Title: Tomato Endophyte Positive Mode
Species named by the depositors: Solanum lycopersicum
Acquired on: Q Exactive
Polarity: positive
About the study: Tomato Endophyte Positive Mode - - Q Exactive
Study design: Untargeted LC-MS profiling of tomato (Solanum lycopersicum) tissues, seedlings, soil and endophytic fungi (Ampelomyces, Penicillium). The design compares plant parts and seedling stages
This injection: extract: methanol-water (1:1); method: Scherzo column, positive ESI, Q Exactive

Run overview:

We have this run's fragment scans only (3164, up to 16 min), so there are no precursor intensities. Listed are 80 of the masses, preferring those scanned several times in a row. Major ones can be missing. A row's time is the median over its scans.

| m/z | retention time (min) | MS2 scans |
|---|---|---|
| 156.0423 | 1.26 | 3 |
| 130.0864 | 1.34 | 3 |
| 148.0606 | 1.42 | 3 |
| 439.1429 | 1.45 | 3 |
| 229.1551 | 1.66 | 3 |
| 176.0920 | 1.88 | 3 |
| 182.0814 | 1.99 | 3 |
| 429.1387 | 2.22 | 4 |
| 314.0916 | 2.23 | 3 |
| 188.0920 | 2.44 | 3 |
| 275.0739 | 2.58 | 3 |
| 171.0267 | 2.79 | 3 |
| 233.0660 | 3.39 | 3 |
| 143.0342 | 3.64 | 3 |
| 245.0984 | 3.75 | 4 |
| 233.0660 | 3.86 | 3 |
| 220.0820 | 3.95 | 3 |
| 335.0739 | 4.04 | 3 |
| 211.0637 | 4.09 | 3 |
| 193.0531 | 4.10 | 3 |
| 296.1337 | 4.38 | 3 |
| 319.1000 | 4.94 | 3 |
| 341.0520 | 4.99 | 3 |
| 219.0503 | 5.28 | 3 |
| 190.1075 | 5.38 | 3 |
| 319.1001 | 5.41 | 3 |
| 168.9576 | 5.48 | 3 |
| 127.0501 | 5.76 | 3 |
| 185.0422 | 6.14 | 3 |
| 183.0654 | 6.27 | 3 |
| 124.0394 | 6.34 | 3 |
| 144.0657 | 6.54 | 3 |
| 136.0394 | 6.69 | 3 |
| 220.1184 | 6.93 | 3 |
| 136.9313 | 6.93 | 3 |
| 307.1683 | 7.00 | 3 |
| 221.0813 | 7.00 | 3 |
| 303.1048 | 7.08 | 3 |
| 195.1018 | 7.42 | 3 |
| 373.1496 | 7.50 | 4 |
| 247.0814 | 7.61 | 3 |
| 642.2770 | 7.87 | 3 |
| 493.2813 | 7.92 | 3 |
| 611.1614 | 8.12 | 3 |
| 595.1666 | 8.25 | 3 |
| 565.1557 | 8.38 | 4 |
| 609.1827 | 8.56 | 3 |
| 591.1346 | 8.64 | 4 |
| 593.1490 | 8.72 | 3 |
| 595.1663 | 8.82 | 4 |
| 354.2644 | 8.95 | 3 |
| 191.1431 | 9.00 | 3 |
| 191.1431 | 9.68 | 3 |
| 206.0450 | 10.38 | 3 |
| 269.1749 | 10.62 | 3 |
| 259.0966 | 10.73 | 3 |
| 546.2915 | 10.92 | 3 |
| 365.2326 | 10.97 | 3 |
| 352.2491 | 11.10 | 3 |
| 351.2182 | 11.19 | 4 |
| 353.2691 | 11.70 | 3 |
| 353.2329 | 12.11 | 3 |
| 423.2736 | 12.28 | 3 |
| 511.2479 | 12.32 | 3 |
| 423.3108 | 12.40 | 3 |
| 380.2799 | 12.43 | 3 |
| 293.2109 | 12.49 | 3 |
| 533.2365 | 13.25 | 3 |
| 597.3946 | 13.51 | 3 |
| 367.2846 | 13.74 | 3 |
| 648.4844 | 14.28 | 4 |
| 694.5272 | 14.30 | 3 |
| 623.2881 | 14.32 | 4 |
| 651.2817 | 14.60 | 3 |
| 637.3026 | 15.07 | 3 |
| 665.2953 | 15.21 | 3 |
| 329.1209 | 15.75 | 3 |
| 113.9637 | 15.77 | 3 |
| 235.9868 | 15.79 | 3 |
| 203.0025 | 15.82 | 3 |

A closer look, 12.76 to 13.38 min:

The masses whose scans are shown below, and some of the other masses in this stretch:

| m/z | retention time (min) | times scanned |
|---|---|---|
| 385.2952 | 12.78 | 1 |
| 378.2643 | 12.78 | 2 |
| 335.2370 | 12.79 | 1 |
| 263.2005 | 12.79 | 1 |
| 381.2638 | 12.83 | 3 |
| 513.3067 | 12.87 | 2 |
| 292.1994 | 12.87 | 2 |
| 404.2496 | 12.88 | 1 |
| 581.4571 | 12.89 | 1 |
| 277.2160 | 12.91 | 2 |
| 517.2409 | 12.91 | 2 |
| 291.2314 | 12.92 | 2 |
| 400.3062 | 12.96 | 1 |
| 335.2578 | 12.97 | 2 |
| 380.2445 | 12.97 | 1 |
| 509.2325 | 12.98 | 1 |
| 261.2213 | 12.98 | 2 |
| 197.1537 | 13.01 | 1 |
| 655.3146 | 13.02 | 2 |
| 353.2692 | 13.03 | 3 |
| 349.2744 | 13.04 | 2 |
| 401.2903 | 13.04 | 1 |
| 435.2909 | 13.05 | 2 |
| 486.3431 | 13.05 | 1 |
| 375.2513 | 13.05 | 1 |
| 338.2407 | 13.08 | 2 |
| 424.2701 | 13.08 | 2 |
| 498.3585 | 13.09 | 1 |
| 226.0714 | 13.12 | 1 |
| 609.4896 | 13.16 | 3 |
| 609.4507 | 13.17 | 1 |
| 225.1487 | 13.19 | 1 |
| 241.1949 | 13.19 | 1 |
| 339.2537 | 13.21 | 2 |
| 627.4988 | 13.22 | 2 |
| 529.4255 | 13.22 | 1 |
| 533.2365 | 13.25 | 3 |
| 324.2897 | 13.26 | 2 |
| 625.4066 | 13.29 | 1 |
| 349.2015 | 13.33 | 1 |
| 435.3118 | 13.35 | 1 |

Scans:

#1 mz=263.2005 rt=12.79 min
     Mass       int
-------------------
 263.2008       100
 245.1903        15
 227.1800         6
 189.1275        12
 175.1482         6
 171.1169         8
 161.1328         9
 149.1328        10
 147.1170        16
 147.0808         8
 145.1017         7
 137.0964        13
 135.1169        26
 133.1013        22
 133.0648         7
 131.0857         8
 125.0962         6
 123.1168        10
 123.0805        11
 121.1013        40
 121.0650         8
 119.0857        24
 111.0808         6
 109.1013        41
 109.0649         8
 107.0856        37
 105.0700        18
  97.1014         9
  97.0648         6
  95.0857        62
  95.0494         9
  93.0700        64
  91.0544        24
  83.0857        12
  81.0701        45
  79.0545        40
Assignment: Peaks explained: 109.1013 C8H13+, 95.0857 C7H11+, 93.0700 C7H9+, 81.0701 C6H9+. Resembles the [M+H]+ spectrum of b-Caryophyllene oxide (C=C1CCC2OC2(C)CCC2C1CC2(C)C, m/z 221.1900); the precursor differs by +C2H2O. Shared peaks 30, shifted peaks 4. So [M+H]+ of C17H26O2. The link is tentative.

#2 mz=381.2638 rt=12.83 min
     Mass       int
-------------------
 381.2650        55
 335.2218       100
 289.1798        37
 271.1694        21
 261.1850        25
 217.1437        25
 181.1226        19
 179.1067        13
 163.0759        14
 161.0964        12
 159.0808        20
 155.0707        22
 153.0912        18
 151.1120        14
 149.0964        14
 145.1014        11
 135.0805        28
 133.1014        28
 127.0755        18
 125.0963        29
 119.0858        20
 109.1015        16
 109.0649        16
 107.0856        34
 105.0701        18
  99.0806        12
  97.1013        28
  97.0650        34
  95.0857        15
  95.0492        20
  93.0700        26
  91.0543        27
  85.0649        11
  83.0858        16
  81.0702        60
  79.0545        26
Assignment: Ion formula C22H37O5+; adduct and structure open. Estimated probability 0.98.

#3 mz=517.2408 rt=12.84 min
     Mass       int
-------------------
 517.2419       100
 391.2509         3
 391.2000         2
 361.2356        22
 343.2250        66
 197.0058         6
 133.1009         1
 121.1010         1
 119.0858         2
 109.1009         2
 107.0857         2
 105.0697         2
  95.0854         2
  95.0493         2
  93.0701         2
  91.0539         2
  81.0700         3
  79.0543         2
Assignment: C26H38NaO9+; most likely C26H38O9 as [M+Na]+. No structure assigned. Estimated probability 0.93.

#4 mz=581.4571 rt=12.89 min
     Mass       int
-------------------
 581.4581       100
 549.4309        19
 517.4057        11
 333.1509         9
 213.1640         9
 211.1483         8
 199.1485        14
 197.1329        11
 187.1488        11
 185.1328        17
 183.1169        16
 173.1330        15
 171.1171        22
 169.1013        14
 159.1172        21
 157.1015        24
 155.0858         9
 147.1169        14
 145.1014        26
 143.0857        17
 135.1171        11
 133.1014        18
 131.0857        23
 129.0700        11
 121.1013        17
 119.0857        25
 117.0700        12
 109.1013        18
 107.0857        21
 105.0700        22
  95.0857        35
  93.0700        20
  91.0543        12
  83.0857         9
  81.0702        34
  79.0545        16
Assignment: Peaks explained: 157.1015 C12H13+, 145.1014 C11H13+, 131.0857 C10H11+, 119.0857 C9H11+, 95.0857 C7H11+, 81.0702 C6H9+. Ion formula C38H61O4+; adduct and structure open. Estimated probability 0.93.

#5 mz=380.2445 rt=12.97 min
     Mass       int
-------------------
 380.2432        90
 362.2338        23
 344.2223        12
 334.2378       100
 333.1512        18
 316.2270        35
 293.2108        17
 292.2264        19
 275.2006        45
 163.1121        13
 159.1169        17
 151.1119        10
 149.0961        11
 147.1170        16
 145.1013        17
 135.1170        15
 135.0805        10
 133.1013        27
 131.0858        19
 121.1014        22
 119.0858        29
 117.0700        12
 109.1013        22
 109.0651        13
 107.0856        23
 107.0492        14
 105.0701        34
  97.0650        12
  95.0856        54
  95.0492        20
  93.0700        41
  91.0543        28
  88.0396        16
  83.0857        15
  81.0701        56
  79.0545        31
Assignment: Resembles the [M+H-2H2O]+ spectrum of FA 18:2;O3 (m/z 293.2111); the precursor differs by +C3H5NO2. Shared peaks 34, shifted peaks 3. That gives C21H34NO5+. The formula is firmer than the structure.

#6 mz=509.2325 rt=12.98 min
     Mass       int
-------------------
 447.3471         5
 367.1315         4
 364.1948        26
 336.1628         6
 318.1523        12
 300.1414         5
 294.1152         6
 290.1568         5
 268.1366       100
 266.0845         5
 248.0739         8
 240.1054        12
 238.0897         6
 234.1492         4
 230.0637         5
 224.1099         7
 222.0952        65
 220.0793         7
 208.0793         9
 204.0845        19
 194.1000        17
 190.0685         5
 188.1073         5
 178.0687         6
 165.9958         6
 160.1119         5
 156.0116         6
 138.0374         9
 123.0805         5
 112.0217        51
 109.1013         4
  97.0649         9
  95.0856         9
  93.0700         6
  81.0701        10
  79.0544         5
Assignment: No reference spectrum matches. Formula candidates: C25H37N2O7S+, score 0.33. Low-mass fragments fit 123.0805 C8H11O+, 97.0649 C6H9O+, 95.0856 C7H11+, 93.0700 C7H9+, 81.0701 C6H9+.

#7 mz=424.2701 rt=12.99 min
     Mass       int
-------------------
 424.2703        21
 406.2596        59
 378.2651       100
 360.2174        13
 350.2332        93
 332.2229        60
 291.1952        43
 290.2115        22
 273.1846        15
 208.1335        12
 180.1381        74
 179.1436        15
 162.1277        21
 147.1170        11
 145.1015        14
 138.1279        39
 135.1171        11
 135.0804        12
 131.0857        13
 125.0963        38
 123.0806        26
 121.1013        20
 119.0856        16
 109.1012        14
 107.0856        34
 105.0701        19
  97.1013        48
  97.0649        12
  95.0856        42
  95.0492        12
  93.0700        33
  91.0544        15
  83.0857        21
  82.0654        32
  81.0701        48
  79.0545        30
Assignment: Fragment formulas: 378.2651 C22H36NO4+, 350.2332 C20H32NO4+, 180.1381 C11H18NO+. Ion formula C23H38NO6+; adduct and structure open. Estimated probability 0.99.

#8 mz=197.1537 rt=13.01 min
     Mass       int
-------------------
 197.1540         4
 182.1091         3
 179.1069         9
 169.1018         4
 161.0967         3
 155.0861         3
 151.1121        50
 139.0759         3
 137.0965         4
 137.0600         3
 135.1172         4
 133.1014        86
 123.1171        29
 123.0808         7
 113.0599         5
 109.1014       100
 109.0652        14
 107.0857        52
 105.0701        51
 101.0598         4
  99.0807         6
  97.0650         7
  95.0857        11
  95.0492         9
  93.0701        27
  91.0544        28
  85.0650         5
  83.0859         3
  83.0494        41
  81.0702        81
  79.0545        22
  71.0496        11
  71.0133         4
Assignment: Ion formula C12H21O2+; adduct and structure open. Estimated probability 1.00.

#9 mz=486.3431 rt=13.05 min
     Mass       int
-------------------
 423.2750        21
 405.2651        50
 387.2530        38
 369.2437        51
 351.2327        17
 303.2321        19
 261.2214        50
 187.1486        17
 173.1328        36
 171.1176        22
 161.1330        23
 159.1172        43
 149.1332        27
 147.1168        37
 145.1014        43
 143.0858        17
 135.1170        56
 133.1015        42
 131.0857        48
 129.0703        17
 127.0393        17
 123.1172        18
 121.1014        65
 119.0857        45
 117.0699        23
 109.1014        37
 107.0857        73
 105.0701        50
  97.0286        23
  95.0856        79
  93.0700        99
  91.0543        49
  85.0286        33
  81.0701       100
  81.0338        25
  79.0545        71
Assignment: C26H48NO7+; most likely C26H44O7 as [M+NH4]+. No structure assigned. Estimated probability 0.93.
Ranked candidates for C26H44O7 [M+NH4]+:
48% CCC=CCC=CCC=CCCCCCCCC(=O)OCC1OC(OCC)C(O)C(O)C1O
52% not listed

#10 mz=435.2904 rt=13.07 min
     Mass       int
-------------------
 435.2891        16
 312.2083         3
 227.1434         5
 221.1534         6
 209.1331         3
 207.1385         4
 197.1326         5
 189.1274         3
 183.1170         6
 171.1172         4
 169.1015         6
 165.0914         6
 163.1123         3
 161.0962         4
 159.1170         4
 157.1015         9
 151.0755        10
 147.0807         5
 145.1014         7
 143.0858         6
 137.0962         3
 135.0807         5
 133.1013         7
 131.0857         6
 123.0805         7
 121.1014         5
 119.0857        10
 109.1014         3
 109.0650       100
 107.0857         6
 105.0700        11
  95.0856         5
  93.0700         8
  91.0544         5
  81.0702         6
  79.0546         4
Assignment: Ion formula C29H39O3+; adduct and structure open. Estimated probability 0.98.

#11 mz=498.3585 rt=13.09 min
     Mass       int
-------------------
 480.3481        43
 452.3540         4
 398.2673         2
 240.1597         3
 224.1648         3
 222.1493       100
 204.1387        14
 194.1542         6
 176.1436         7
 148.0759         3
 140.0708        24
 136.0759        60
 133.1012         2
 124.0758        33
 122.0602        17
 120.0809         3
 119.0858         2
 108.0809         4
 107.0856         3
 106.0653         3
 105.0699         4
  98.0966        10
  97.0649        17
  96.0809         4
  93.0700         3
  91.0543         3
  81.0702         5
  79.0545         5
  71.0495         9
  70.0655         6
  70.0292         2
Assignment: Ion formula C31H48NO4+; adduct and structure open. Estimated probability 0.97.

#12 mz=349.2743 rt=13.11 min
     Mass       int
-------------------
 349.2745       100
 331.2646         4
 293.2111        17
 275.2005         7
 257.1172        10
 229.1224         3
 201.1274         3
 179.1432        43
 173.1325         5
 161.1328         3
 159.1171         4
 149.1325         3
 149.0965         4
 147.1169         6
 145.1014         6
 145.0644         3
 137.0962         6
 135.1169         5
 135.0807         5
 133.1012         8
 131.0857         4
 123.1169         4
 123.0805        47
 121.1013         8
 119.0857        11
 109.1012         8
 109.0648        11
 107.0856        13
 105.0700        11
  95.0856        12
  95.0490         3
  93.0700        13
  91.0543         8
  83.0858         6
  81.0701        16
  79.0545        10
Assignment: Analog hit: FA 18:3 methyl ester | [M+H]+ | delta +56.0262 | +C3H4O. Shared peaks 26, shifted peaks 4. Ion C22H37O3+, neutral C22H36O3. Treat the relationship as a lead only.

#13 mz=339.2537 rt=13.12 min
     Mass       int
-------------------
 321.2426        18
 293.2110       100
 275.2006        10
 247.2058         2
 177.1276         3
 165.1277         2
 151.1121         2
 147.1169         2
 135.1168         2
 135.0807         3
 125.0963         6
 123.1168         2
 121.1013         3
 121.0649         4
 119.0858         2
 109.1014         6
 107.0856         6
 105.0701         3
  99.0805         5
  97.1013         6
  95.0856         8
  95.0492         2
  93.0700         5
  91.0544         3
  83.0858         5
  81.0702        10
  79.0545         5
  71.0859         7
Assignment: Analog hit: FA 18:3;O2 | [M+H]+ | delta +28.0313 | +C2H4. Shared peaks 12, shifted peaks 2. Formula C20H34O4, [M+H]+. The link is tentative.

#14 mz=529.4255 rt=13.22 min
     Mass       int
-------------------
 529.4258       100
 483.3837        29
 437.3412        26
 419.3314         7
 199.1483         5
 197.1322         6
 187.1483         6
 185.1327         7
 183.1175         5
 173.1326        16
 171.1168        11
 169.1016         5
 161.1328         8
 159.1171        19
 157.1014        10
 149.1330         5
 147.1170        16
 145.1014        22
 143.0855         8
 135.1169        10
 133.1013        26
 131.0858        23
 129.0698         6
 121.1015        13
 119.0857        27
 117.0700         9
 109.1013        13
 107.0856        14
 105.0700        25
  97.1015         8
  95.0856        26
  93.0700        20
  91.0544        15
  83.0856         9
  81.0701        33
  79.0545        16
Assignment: Fragments: 483.3837 C32H51O3+, 133.1013 C10H13+, 119.0857 C9H11+, 105.0700 C8H9+, 95.0856 C7H11+, 81.0701 C6H9+. Ion formula C34H57O4+; adduct and structure open. Estimated probability 0.92.

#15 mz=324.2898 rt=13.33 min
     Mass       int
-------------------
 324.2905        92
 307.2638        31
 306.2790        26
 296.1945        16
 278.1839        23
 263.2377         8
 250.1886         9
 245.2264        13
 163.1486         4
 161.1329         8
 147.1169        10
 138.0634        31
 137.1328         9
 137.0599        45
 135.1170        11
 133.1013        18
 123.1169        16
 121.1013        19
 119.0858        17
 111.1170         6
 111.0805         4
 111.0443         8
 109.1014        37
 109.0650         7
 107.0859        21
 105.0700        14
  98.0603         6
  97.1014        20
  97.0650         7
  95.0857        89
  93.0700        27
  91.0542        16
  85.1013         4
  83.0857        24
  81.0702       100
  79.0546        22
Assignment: C20H38NO2+; most likely C20H37NO2 as [M+H]+. No structure assigned. Estimated probability 0.75.

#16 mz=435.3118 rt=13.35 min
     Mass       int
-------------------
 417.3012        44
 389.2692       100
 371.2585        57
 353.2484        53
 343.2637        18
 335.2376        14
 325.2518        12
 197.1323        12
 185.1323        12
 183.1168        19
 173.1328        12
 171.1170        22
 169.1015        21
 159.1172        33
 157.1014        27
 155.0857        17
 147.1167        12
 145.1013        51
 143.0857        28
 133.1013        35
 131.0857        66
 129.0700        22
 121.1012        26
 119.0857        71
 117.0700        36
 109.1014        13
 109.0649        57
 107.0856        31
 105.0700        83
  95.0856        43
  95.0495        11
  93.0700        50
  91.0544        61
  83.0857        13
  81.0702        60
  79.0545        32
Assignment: Assigned ions: 389.2692 C24H37O4+, 119.0857 C9H11+, 105.0700 C8H9+. Ion formula C26H43O5+; adduct and structure open. Estimated probability 0.93.

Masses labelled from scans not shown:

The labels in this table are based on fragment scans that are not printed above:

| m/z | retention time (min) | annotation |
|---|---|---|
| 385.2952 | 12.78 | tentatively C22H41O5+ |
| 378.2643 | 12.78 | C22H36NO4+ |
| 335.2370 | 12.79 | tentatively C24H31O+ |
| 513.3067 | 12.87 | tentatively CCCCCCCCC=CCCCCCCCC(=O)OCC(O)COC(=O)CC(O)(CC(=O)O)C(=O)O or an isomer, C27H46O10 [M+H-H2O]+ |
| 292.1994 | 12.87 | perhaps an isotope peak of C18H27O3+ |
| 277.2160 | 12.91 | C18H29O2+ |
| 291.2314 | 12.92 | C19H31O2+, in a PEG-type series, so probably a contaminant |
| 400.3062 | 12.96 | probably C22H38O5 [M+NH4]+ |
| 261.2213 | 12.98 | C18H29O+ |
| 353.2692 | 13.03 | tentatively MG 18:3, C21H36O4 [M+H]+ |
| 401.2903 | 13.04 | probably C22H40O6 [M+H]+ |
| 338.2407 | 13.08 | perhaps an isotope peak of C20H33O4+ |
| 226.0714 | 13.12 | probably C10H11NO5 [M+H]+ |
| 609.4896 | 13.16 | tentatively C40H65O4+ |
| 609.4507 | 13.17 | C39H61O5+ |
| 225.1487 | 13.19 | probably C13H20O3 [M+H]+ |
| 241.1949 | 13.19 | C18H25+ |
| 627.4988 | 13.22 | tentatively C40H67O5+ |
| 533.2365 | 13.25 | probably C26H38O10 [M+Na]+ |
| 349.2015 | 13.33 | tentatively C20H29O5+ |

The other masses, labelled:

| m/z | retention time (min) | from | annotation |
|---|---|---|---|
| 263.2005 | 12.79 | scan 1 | probably C17H26O2 [M+H]+ |
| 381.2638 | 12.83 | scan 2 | C22H37O5+ |
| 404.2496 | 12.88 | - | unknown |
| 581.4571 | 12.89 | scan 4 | C38H61O4+ |
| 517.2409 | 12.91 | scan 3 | probably C26H38O9 [M+Na]+ |
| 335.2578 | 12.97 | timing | probably [M+H-H2O]+ of the molecule that gives 353.2692 (tentatively MG 18:3) |
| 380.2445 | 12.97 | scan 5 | C21H34NO5+ |
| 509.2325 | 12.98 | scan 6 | unknown |
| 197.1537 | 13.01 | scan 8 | C12H21O2+ |
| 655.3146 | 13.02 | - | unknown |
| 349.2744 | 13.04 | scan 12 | probably C22H36O3 [M+H]+ |
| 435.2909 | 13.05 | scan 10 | C29H39O3+ |
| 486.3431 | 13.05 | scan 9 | probably C26H44O7 [M+NH4]+ |
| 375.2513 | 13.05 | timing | probably [M+Na]+ of the molecule that gives 353.2692 (tentatively MG 18:3) |
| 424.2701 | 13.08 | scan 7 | C23H38NO6+ |
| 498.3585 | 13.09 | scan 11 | C31H48NO4+ |
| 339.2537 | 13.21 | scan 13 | probably C20H34O4 [M+H]+ |
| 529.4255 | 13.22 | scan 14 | C34H57O4+ |
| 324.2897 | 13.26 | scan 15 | probably C20H37NO2 [M+H]+ |
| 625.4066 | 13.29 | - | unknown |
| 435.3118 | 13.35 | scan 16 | C26H43O5+ |

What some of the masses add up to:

- At 13.03 min, 3 masses probably come from one molecule, tentatively MG 18:3 (C21H36O4): 353.2692 [M+H]+, 375.2513 [M+Na]+ and 335.2578 [M+H-H2O]+.